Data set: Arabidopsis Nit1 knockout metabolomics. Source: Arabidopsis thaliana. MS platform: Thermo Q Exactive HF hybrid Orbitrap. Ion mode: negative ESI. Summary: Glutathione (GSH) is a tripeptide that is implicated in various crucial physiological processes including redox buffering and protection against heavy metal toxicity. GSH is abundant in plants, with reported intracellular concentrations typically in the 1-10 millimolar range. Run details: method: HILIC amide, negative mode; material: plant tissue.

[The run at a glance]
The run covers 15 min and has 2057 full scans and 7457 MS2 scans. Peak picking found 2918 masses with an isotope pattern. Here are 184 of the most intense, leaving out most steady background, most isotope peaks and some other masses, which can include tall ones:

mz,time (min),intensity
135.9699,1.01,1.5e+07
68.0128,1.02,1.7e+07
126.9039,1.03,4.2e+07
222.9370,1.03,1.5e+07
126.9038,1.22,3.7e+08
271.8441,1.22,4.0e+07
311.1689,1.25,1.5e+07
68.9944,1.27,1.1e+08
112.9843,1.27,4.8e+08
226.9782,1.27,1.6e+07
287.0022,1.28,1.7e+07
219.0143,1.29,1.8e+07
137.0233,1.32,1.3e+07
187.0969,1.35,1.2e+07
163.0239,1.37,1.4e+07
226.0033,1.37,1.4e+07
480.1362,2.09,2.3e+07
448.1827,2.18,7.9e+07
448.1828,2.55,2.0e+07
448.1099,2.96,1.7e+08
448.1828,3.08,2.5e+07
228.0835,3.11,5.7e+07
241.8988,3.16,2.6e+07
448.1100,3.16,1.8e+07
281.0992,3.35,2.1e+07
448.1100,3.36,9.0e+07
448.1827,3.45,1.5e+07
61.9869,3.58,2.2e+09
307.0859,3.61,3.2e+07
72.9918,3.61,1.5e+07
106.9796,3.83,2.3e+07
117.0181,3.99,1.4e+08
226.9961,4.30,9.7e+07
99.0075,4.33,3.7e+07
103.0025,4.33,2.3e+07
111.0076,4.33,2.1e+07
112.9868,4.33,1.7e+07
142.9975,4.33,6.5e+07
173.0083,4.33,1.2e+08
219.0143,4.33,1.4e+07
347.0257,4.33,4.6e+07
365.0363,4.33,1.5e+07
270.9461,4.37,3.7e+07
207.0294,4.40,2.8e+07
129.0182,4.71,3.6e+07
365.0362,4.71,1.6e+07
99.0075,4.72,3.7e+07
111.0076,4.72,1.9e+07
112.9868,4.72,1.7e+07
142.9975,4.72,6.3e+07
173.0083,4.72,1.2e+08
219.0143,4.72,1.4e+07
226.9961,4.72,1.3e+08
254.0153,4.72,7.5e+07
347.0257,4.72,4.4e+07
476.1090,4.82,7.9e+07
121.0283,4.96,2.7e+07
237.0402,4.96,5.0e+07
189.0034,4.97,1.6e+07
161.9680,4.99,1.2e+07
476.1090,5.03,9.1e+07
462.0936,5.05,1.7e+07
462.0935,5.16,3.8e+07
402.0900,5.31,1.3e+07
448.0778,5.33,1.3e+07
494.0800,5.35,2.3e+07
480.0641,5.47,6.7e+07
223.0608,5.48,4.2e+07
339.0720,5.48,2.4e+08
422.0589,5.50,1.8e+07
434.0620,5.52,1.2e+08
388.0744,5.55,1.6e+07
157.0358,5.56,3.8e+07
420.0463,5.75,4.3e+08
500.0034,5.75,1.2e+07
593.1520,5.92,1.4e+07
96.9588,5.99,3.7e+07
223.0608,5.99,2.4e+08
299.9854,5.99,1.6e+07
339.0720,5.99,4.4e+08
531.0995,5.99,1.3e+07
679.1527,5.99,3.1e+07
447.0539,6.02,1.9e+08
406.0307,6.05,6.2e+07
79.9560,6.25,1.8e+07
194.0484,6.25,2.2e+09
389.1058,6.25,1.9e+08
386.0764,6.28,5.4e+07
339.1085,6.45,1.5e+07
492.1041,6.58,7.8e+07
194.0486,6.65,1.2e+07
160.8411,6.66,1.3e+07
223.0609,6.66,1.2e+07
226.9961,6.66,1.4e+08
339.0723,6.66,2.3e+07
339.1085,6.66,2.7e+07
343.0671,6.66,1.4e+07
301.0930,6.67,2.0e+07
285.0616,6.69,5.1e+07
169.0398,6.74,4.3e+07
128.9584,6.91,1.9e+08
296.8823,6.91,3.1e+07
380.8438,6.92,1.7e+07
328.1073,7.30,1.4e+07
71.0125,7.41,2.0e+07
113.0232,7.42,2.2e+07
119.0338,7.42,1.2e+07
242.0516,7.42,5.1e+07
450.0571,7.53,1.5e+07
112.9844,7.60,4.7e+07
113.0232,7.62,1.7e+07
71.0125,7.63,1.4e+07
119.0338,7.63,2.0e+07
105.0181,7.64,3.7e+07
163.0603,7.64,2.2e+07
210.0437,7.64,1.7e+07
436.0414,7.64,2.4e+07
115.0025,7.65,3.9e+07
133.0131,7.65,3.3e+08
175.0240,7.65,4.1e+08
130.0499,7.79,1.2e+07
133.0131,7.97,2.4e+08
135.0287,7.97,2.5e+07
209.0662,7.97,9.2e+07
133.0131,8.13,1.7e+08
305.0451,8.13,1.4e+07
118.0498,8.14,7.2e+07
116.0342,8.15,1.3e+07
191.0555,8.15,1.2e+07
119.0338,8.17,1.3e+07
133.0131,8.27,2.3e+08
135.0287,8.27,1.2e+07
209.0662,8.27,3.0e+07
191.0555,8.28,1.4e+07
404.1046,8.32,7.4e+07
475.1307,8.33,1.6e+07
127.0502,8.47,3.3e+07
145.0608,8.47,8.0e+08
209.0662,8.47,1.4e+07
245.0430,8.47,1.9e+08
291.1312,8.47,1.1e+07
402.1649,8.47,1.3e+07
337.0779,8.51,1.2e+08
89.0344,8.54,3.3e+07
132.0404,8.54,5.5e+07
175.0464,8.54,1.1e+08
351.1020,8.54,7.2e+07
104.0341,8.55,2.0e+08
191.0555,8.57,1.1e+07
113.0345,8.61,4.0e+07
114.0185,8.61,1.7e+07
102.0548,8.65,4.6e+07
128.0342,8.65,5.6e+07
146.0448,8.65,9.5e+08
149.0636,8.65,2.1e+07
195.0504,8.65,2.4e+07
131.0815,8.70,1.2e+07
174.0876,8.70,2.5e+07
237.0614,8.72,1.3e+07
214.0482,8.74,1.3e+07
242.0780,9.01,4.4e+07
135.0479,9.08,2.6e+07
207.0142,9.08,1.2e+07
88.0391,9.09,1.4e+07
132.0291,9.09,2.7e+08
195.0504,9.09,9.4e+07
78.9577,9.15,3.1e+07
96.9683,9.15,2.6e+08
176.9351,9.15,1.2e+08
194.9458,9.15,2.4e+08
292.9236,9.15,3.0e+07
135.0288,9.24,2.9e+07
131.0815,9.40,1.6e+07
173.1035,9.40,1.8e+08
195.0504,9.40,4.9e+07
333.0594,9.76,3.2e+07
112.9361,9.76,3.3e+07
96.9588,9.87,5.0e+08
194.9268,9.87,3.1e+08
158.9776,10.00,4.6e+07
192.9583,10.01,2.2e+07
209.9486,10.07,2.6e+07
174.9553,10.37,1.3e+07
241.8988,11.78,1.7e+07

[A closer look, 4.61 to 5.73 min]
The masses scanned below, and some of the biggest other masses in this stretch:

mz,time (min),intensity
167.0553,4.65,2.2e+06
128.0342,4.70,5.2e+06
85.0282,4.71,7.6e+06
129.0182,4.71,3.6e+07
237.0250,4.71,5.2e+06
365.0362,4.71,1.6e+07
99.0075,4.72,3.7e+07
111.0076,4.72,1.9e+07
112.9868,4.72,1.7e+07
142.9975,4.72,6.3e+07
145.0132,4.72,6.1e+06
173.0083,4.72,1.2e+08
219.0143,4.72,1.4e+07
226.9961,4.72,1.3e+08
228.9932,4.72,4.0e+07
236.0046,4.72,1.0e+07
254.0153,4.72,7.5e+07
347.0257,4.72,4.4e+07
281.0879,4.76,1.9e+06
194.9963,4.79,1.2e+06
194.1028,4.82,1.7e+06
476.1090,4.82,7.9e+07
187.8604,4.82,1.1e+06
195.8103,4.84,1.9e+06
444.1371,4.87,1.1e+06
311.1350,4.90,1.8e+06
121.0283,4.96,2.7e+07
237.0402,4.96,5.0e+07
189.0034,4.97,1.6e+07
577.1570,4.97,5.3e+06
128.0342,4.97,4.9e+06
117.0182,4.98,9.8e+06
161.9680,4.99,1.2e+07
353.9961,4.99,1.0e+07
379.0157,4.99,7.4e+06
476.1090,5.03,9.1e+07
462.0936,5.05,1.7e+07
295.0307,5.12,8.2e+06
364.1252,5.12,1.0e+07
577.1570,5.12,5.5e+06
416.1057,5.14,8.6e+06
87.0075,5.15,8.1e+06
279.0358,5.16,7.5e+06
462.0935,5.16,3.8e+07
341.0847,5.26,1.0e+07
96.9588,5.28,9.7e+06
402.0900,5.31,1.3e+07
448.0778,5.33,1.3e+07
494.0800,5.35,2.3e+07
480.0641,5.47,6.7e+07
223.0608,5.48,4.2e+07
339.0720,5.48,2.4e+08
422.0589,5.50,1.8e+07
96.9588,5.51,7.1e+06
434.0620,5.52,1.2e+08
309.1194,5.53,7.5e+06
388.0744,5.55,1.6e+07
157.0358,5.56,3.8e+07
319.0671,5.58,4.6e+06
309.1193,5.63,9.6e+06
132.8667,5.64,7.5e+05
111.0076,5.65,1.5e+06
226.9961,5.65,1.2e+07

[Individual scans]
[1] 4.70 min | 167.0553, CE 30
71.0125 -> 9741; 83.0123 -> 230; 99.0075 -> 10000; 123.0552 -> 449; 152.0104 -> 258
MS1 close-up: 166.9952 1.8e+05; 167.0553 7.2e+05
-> Ranked ion formulas (unconfirmed): C5H11O6-, score 0.63. The first would be C5H12O6 as [M-H]-. Under C5H11O6-: fragments: 99.0075 C4H3O3-, 71.0125 C3H3O2-.

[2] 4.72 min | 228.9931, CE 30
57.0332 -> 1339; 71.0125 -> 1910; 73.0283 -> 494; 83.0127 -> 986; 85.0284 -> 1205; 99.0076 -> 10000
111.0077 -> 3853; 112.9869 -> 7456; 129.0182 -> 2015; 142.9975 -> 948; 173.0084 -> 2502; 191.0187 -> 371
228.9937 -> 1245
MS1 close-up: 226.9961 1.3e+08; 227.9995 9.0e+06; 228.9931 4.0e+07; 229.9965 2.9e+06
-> Likely formula C6H9ClO7 ([M-H]-, ion C6H8ClO7-). The selected precursor is its M+2 isotope peak. (p = 0.72)

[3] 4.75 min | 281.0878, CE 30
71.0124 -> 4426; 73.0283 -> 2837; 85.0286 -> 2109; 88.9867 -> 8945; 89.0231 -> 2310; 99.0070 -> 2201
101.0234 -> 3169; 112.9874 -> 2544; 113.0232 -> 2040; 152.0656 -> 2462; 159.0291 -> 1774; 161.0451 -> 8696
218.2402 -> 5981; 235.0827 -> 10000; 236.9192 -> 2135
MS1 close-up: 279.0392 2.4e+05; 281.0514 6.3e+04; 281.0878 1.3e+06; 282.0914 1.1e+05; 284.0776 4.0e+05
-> Ion formula C10H17O9-; adduct and structure open. (p = 0.98).
Fragment ions: 71.0124: C3H3O2-; 73.0283: C3H5O2-; 85.0286: C4H5O2-; 88.9867: C2HO4-; 89.0231: C3H5O3-; 99.0070: C4H3O3-; 101.0234: C4H5O3-; 112.9874: C4HO4-; 113.0232: C5H5O3-; 159.0291: C6H7O5-; 161.0451: C6H9O5-

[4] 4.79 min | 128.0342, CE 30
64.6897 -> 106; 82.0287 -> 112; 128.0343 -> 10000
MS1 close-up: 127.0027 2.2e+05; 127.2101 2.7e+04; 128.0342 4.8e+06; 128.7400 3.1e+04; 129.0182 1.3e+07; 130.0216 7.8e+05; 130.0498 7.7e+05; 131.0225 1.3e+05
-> Tentative composition C5H6NO3-. A better scan would help confirm this. (p = 0.88).
Fragment ions: 82.0287: C4H4NO- (CH2O2 lost); 128.0343: C5H6NO3- (precursor)

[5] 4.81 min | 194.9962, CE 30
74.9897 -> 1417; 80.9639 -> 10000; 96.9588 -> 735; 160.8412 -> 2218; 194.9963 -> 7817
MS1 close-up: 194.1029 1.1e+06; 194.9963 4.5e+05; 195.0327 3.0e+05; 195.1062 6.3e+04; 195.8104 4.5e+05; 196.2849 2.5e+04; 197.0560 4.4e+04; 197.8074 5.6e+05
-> Likely inorganic or metal-containing ion. (p = 0.80)

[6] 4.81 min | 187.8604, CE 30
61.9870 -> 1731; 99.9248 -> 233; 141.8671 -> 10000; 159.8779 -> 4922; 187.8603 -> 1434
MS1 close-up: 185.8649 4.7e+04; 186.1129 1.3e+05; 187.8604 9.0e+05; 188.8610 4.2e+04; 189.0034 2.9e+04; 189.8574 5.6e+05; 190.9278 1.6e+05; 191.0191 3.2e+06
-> Likely inorganic or metal-containing ion. (p = 0.80)

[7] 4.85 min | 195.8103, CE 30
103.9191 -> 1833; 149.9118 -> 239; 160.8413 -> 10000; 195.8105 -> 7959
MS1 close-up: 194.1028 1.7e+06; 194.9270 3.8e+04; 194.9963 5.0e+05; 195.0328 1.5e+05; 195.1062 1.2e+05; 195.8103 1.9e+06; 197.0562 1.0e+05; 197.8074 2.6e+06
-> Likely inorganic or metal-containing ion. (p = 0.80)

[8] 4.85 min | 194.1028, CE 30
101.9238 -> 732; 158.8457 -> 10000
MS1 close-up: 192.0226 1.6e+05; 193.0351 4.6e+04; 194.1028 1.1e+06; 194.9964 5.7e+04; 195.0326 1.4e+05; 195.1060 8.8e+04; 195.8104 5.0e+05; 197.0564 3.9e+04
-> Tentative composition C7H16NO5-. A better scan would help confirm this. Much of the strong signal is not assigned to this ion.

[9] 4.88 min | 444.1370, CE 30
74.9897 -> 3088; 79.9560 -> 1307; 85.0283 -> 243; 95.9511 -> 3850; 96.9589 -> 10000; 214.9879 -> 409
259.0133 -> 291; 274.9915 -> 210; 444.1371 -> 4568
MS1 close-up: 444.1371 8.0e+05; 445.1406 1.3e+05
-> Likely Nonyl glucosinolate, CCCCCCCCCC(=NOS(=O)(=O)O)SC1OC(CO)C(O)C(O)C1O or a close isomer (C16H31NO9S2, [M-H]-). (p = 0.82).
Fragment ions: 74.9897: C2H3OS-; 96.9589: HO4S-; 444.1371: C16H30NO9S2- (precursor)
Chance of each structure for C16H31NO9S2 [M-H]-: Nonyl glucosinolate, CCCCCCCCCC(=NOS(=O)(=O)O)SC1OC(CO)C(O)C(O)C1O 0.22; CC(C)CCCCCCC(=NOS(=O)(=O)O)SC1OC(CO)C(O)C(O)C1O (in silico) 0.09; other 0.69

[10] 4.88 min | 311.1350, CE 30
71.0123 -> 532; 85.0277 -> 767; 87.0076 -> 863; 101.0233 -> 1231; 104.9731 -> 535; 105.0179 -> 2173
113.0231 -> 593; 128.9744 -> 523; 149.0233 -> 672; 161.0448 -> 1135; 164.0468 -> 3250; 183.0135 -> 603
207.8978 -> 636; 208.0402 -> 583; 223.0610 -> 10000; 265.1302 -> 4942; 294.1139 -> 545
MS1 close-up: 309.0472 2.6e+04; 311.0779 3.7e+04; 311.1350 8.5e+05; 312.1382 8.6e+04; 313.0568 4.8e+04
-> Tentative composition C12H23O9-.

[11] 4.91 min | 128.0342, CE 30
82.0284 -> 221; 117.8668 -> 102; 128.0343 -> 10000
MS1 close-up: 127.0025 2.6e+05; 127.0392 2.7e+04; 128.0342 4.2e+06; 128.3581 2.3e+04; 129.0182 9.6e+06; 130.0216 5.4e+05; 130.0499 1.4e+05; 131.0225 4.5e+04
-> Ion formula C5H6NO3-; adduct and structure open. A better scan would help confirm this. (p = 0.98).
Fragment ions: 82.0284: C4H4NO- (CH2O2 lost); 128.0343: C5H6NO3- (precursor)

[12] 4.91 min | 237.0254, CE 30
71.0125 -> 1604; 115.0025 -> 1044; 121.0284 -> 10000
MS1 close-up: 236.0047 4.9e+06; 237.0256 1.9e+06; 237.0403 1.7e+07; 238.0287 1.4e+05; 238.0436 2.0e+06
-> Tentative composition C7H9O9-. Another ion of the same compound would help confirm this. The spectrum may be mixed.

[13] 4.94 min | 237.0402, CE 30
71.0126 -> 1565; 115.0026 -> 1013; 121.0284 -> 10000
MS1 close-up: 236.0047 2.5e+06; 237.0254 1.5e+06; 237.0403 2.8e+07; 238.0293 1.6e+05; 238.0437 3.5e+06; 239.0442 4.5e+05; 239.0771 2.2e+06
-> [M-H]- of C11H10O6; best candidate, uncertain: 2-(benzoyloxy)butanedioic acid, O=C(O)CC(OC(=O)c1ccccc1)C(=O)O. (p = 0.70).
Fragment ions: 71.0126: C3H3O2-; 115.0026: C4H3O4-; 121.0284: C7H5O2-
Chance of each structure for C11H10O6 [M-H]-: 2-(benzoyloxy)butanedioic acid, O=C(O)CC(OC(=O)c1ccccc1)C(=O)O 0.70; other 0.30

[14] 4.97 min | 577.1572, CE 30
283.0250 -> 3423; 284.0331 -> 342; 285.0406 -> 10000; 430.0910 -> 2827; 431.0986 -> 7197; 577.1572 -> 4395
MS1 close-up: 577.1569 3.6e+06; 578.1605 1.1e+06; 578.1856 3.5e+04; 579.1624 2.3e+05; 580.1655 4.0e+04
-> Likely Kaempferitrin, CC1OC(Oc2cc(O)c3c(=O)c(OC4OC(C)C(O)C(O)C4O)c(-c4ccc(O)cc4)oc3c2)C(O)C(O)C1O or a close isomer (C27H30O14, [M-H]-).

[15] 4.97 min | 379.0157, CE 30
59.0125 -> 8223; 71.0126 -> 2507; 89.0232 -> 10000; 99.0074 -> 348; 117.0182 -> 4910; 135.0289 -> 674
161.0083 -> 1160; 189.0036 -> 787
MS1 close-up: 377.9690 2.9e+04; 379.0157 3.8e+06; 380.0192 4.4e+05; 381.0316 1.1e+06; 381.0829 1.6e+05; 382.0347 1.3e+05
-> Ranked ion formulas (unconfirmed): C12H11O14-, score 0.80; C13H15O9S2-, score 0.09. The first would be C12H12O14 as [M-H]-. Under C12H11O14-: peaks explained: 189.0036 C6H5O7-, 161.0083 C5H5O6-, 135.0289 C4H7O5-, 117.0182 C4H5O4-, 89.0232 C3H5O3-, 71.0126 C3H3O2-, 59.0125 C2H3O2-.

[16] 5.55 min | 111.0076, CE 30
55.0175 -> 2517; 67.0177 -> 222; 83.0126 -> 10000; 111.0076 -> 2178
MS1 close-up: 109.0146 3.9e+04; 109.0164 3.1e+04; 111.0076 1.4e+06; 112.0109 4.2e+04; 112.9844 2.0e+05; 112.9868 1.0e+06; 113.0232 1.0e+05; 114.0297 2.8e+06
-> Likely formula C5H4O3 ([M-H]-, ion C5H3O3-). (p = 0.87).
Fragment ions: 55.0175: C3H3O- (C2O2 lost); 83.0126: C4H3O2- (CO lost); 111.0076: C5H3O3- (precursor)
Chance of each structure for C5H4O3 [M-H]-: 3-hydroxy-2H-pyran-2-one, O=c1occcc1O 0.19; 3-Hydroxy-4H-pyran-4-one, O=c1ccocc1O 0.07; 4-hydroxyfuran-3-carbaldehyde, O=Cc1cocc1O 0.06; 5-hydroxyfuran-2-carbaldehyde, O=Cc1ccc(O)o1 0.04; 5-oxo-2H-furan-3-carbaldehyde, O=CC1=CC(=O)OC1 0.03; other 0.61

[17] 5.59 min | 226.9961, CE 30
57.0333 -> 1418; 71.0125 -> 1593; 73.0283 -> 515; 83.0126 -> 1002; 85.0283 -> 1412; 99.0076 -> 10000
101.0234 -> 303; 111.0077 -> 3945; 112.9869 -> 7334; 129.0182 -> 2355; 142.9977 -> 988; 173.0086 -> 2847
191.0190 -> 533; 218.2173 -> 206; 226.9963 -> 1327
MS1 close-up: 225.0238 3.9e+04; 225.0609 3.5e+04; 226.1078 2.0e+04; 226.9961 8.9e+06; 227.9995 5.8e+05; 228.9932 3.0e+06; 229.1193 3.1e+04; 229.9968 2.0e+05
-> Likely formula C6H9ClO7 ([M-H]-, ion C6H8ClO7-). (p = 0.81).
Fragment ions: 57.0333: C3H5O-; 71.0125: C3H3O2-; 73.0283: C3H5O2-; 83.0126: C4H3O2-; 85.0283: C4H5O2-; 99.0076: C4H3O3-; 111.0077: C5H3O3-; 112.9869: C4HO4-; 129.0182: C5H5O4- (CH3ClO3 lost); 142.9977: C5H3O5-; 173.0086: C6H5O6-; 191.0190: C6H7O7- (HCl lost); 226.9963: C6H8ClO7- (precursor)
Chance of each structure: O=C1OC(C(O)CO)C2(O)OC12O as [M+Cl]- 0.08; 5-[(1S)-1,2-dihydroxyethyl]-4-hydroperoxyoxolane-2,3-dione, O=C1OC(C(O)CO)C(OO)C1=O as [M+Cl]- 0.07; 5-[(1S)-1,2-dihydroxyethyl]-3,3-dihydroxyoxolane-2,4-dione, O=C1OC(C(O)CO)C(=O)C1(O)O as [M+Cl]- 0.06; O=C(O)C(O)C(O)C(Cl)C(O)C(=O)O as [M-H]- (in silico) 0.04; other 0.75

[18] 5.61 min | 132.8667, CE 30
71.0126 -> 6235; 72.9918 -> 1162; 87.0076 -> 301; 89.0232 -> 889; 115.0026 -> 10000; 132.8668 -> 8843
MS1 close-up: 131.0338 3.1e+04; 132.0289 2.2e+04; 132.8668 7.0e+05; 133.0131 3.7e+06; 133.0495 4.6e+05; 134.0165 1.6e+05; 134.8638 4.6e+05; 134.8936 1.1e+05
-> No confident match or formula. The spectrum may be mixed.

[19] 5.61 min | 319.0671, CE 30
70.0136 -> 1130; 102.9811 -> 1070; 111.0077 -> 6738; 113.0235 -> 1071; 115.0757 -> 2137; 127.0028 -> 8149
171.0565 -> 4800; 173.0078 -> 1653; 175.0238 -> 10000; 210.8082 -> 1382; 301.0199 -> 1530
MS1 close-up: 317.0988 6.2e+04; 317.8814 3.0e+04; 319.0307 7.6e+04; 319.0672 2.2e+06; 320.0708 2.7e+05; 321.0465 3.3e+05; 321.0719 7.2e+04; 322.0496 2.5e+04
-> Losses from the precursor: C6H10O4 to 173.0078. Small ions: 127.0028 C5H3O4-, 113.0235 C5H5O3-, 111.0077 C5H3O3-.

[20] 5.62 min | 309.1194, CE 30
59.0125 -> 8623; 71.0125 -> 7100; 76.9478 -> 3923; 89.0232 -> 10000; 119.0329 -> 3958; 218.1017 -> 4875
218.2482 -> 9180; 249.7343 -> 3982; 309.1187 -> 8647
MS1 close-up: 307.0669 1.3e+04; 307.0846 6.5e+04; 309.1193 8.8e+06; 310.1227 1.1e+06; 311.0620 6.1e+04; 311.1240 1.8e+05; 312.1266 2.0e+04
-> Likely formula C12H22O9 ([M-H]-, ion C12H21O9-). (p = 0.71).
Fragment ions: 59.0125: C2H3O2-; 71.0125: C3H3O2-; 89.0232: C3H5O3-; 119.0329: C4H7O4-; 309.1187: C12H21O9- (precursor)
Chance of each structure for C12H22O9 [M-H]-: CC1OC(OC2C(O)C(O)OC(CO)C2O)C(O)CC1O 0.12; CC1OC(OC2CC(O)OC(CO)C2O)C(O)C(O)C1O 0.07; CC1OCC(OC2OC(CO)C(O)C(O)C2O)C(O)C1O 0.07; OCC1OC(CC2OC(CO)C(O)C(O)C2O)C(O)C1O 0.06; other 0.68

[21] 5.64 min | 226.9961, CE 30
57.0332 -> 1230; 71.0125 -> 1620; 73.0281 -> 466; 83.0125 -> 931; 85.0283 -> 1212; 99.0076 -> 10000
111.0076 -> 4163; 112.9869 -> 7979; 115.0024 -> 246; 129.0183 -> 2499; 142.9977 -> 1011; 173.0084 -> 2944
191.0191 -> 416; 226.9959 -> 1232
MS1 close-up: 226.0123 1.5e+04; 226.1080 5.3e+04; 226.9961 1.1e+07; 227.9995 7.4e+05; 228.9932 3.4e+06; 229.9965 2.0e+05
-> Likely formula C6H9ClO7 ([M-H]-, ion C6H8ClO7-). (p = 0.81).
Fragment ions: 57.0332: C3H5O-; 71.0125: C3H3O2-; 73.0281: C3H5O2-; 83.0125: C4H3O2-; 85.0283: C4H5O2-; 99.0076: C4H3O3-; 111.0076: C5H3O3-; 112.9869: C4HO4-; 129.0183: C5H5O4- (CH3ClO3 lost); 142.9977: C5H3O5-; 173.0084: C6H5O6-; 191.0191: C6H7O7- (HCl lost); 226.9959: C6H8ClO7- (precursor)
Chance of each structure: O=C1OC(C(O)CO)C2(O)OC12O as [M+Cl]- 0.08; 5-[(1S)-1,2-dihydroxyethyl]-4-hydroperoxyoxolane-2,3-dione, O=C1OC(C(O)CO)C(OO)C1=O as [M+Cl]- 0.07; 5-[(1S)-1,2-dihydroxyethyl]-3,3-dihydroxyoxolane-2,4-dione, O=C1OC(C(O)CO)C(=O)C1(O)O as [M+Cl]- 0.06; O=C(O)C(O)C(O)C(Cl)C(O)C(=O)O as [M-H]- (in silico) 0.04; other 0.75

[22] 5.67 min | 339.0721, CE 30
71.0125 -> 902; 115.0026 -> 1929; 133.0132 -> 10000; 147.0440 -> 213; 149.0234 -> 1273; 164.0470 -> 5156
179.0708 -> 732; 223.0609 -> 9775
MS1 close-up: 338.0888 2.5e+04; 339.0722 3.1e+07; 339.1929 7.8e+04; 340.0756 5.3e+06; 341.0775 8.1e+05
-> [M-H]- of C15H16O9, probably Sinapoyl malate, COc1cc(C=CC(=O)OC(CC(=O)O)C(=O)O)cc(OC)c1O. (p = 0.85).
Fragment ions: 71.0125: C3H3O2-; 115.0026: C4H3O4- (*C(CC(=O)O)C(=O)O); 133.0132: C4H5O5- (*OC(CC(=O)O)C(=O)O); 149.0234: C8H5O3-; 164.0470: C9H8O3-•; 179.0708: C10H11O3- (*C=Cc1cc(OC)c(O)c(OC)c1)
Chance of each structure for C15H16O9 [M-H]-: Sinapoyl malate, COc1cc(C=CC(=O)OC(CC(=O)O)C(=O)O)cc(OC)c1O 0.85; other 0.15

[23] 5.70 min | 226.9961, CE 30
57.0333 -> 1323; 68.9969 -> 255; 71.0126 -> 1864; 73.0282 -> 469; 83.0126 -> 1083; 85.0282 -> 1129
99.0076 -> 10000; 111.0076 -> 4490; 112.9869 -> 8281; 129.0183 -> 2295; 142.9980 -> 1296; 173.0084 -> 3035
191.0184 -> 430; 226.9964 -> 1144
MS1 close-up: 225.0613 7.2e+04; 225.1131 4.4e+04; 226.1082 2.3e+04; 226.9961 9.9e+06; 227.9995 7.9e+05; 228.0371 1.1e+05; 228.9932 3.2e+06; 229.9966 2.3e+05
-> Likely formula C6H9ClO7 ([M-H]-, ion C6H8ClO7-). (p = 0.81).
Fragment ions: 57.0333: C3H5O-; 71.0126: C3H3O2-; 73.0282: C3H5O2-; 83.0126: C4H3O2-; 85.0282: C4H5O2-; 99.0076: C4H3O3-; 111.0076: C5H3O3-; 112.9869: C4HO4-; 129.0183: C5H5O4- (CH3ClO3 lost); 142.9980: C5H3O5-; 173.0084: C6H5O6-; 191.0184: C6H7O7- (HCl lost); 226.9964: C6H8ClO7- (precursor)
Chance of each structure: O=C1OC(C(O)CO)C2(O)OC12O as [M+Cl]- 0.08; 5-[(1S)-1,2-dihydroxyethyl]-4-hydroperoxyoxolane-2,3-dione, O=C1OC(C(O)CO)C(OO)C1=O as [M+Cl]- 0.07; 5-[(1S)-1,2-dihydroxyethyl]-3,3-dihydroxyoxolane-2,4-dione, O=C1OC(C(O)CO)C(=O)C1(O)O as [M+Cl]- 0.06; O=C(O)C(O)C(O)C(Cl)C(O)C(=O)O as [M-H]- (in silico) 0.04; other 0.75

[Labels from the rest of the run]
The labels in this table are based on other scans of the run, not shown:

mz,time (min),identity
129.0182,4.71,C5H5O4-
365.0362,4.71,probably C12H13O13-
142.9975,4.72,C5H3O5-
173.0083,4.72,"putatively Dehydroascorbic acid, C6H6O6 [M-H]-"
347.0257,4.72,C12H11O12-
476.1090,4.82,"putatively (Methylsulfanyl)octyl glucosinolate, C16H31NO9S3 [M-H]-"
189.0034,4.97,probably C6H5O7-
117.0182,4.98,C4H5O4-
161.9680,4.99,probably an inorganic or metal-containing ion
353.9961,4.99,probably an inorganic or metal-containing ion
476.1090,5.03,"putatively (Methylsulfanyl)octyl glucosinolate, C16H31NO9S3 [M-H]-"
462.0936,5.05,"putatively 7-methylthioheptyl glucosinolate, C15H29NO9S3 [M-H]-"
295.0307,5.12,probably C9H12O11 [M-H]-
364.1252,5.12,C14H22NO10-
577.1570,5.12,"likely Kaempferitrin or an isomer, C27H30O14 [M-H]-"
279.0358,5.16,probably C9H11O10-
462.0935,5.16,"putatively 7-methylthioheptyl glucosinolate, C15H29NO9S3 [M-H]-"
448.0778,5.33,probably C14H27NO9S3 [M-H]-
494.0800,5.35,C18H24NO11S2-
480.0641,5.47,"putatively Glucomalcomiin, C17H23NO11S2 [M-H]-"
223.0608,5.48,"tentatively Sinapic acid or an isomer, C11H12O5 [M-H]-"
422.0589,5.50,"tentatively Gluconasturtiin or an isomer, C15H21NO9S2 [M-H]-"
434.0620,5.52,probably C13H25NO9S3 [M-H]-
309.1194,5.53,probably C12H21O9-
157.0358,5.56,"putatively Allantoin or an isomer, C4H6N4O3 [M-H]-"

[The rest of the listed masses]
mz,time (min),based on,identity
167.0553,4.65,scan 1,unlabelled
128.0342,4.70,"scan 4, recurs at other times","tentatively C5H6NO3- (perhaps background, or a peak's tail)"
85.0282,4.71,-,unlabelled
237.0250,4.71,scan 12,"tentatively C7H9O9- (the spectrum may be mixed), which with 226.9961 and 254.0153 fits [M+HCOO]- of C6H8O7"
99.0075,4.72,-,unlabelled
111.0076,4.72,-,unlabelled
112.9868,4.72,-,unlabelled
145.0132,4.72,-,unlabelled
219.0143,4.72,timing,probably [M+HCOO]- of the molecule that gives 173.0083 (putatively Dehydroascorbic acid)
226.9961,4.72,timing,probably [M+Cl]- of the molecule that gives 237.0250 (tentatively C6H8O7)
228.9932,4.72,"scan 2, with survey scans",probably an isotope peak of 226.9961
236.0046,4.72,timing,probably [M+NO3]- of the molecule that gives 173.0083 (putatively Dehydroascorbic acid)
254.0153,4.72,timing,probably [M+NO3]- of the molecule that gives 237.0250 (tentatively C6H8O7)
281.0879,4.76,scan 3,C10H17O9-
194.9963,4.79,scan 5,probably an inorganic or metal-containing ion
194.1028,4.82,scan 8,tentatively C7H16NO5- (the spectrum may be mixed)
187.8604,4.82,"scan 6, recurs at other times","probably an inorganic or metal-containing ion (perhaps background, or a peak's tail)"
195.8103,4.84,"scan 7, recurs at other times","probably an inorganic or metal-containing ion (perhaps background, or a peak's tail)"
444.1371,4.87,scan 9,"likely Nonyl glucosinolate or an isomer, C16H31NO9S2 [M-H]-"
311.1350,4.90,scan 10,tentatively C12H23O9-
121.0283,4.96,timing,probably an in-source fragment of the molecule that gives 237.0402 (tentatively 2-(benzoyloxy)butanedioic acid)
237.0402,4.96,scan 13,"tentatively 2-(benzoyloxy)butanedioic acid, C11H10O6 [M-H]-"
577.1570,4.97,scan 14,"likely Kaempferitrin or an isomer, C27H30O14 [M-H]-"
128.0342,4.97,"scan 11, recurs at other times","probably C5H6NO3- (perhaps background, or a peak's tail)"
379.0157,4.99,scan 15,unlabelled
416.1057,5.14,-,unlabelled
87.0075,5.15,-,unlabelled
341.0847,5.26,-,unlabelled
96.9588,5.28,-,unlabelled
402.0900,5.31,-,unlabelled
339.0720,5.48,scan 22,"likely Sinapoyl malate, C15H16O9 [M-H]-"
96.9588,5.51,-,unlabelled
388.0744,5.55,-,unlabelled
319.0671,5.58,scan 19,unlabelled
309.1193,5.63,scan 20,probably C12H22O9 [M-H]-
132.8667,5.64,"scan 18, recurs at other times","unlabelled (perhaps background, or a peak's tail)"
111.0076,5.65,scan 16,probably C5H4O3 [M-H]-
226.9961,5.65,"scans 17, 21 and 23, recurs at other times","probably C6H9ClO7 [M-H]- (perhaps background, or a peak's tail)"

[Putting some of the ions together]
- At 4.71 min, 3 masses probably come from one molecule, C6H8O7: 237.0250 [M+HCOO]-, 226.9961 [M+Cl]- and 254.0153 [M+NO3]-.
- At 4.72 min, 3 masses probably come from one molecule, putatively Dehydroascorbic acid (C6H6O6): 173.0083 [M-H]-, 219.0143 [M+HCOO]- and 236.0046 [M+NO3]-.
- At 4.96 min, 2 masses probably come from one molecule, tentatively 2-(benzoyloxy)butanedioic acid (C11H10O6): 237.0402 [M-H]- and 121.0283 fragment.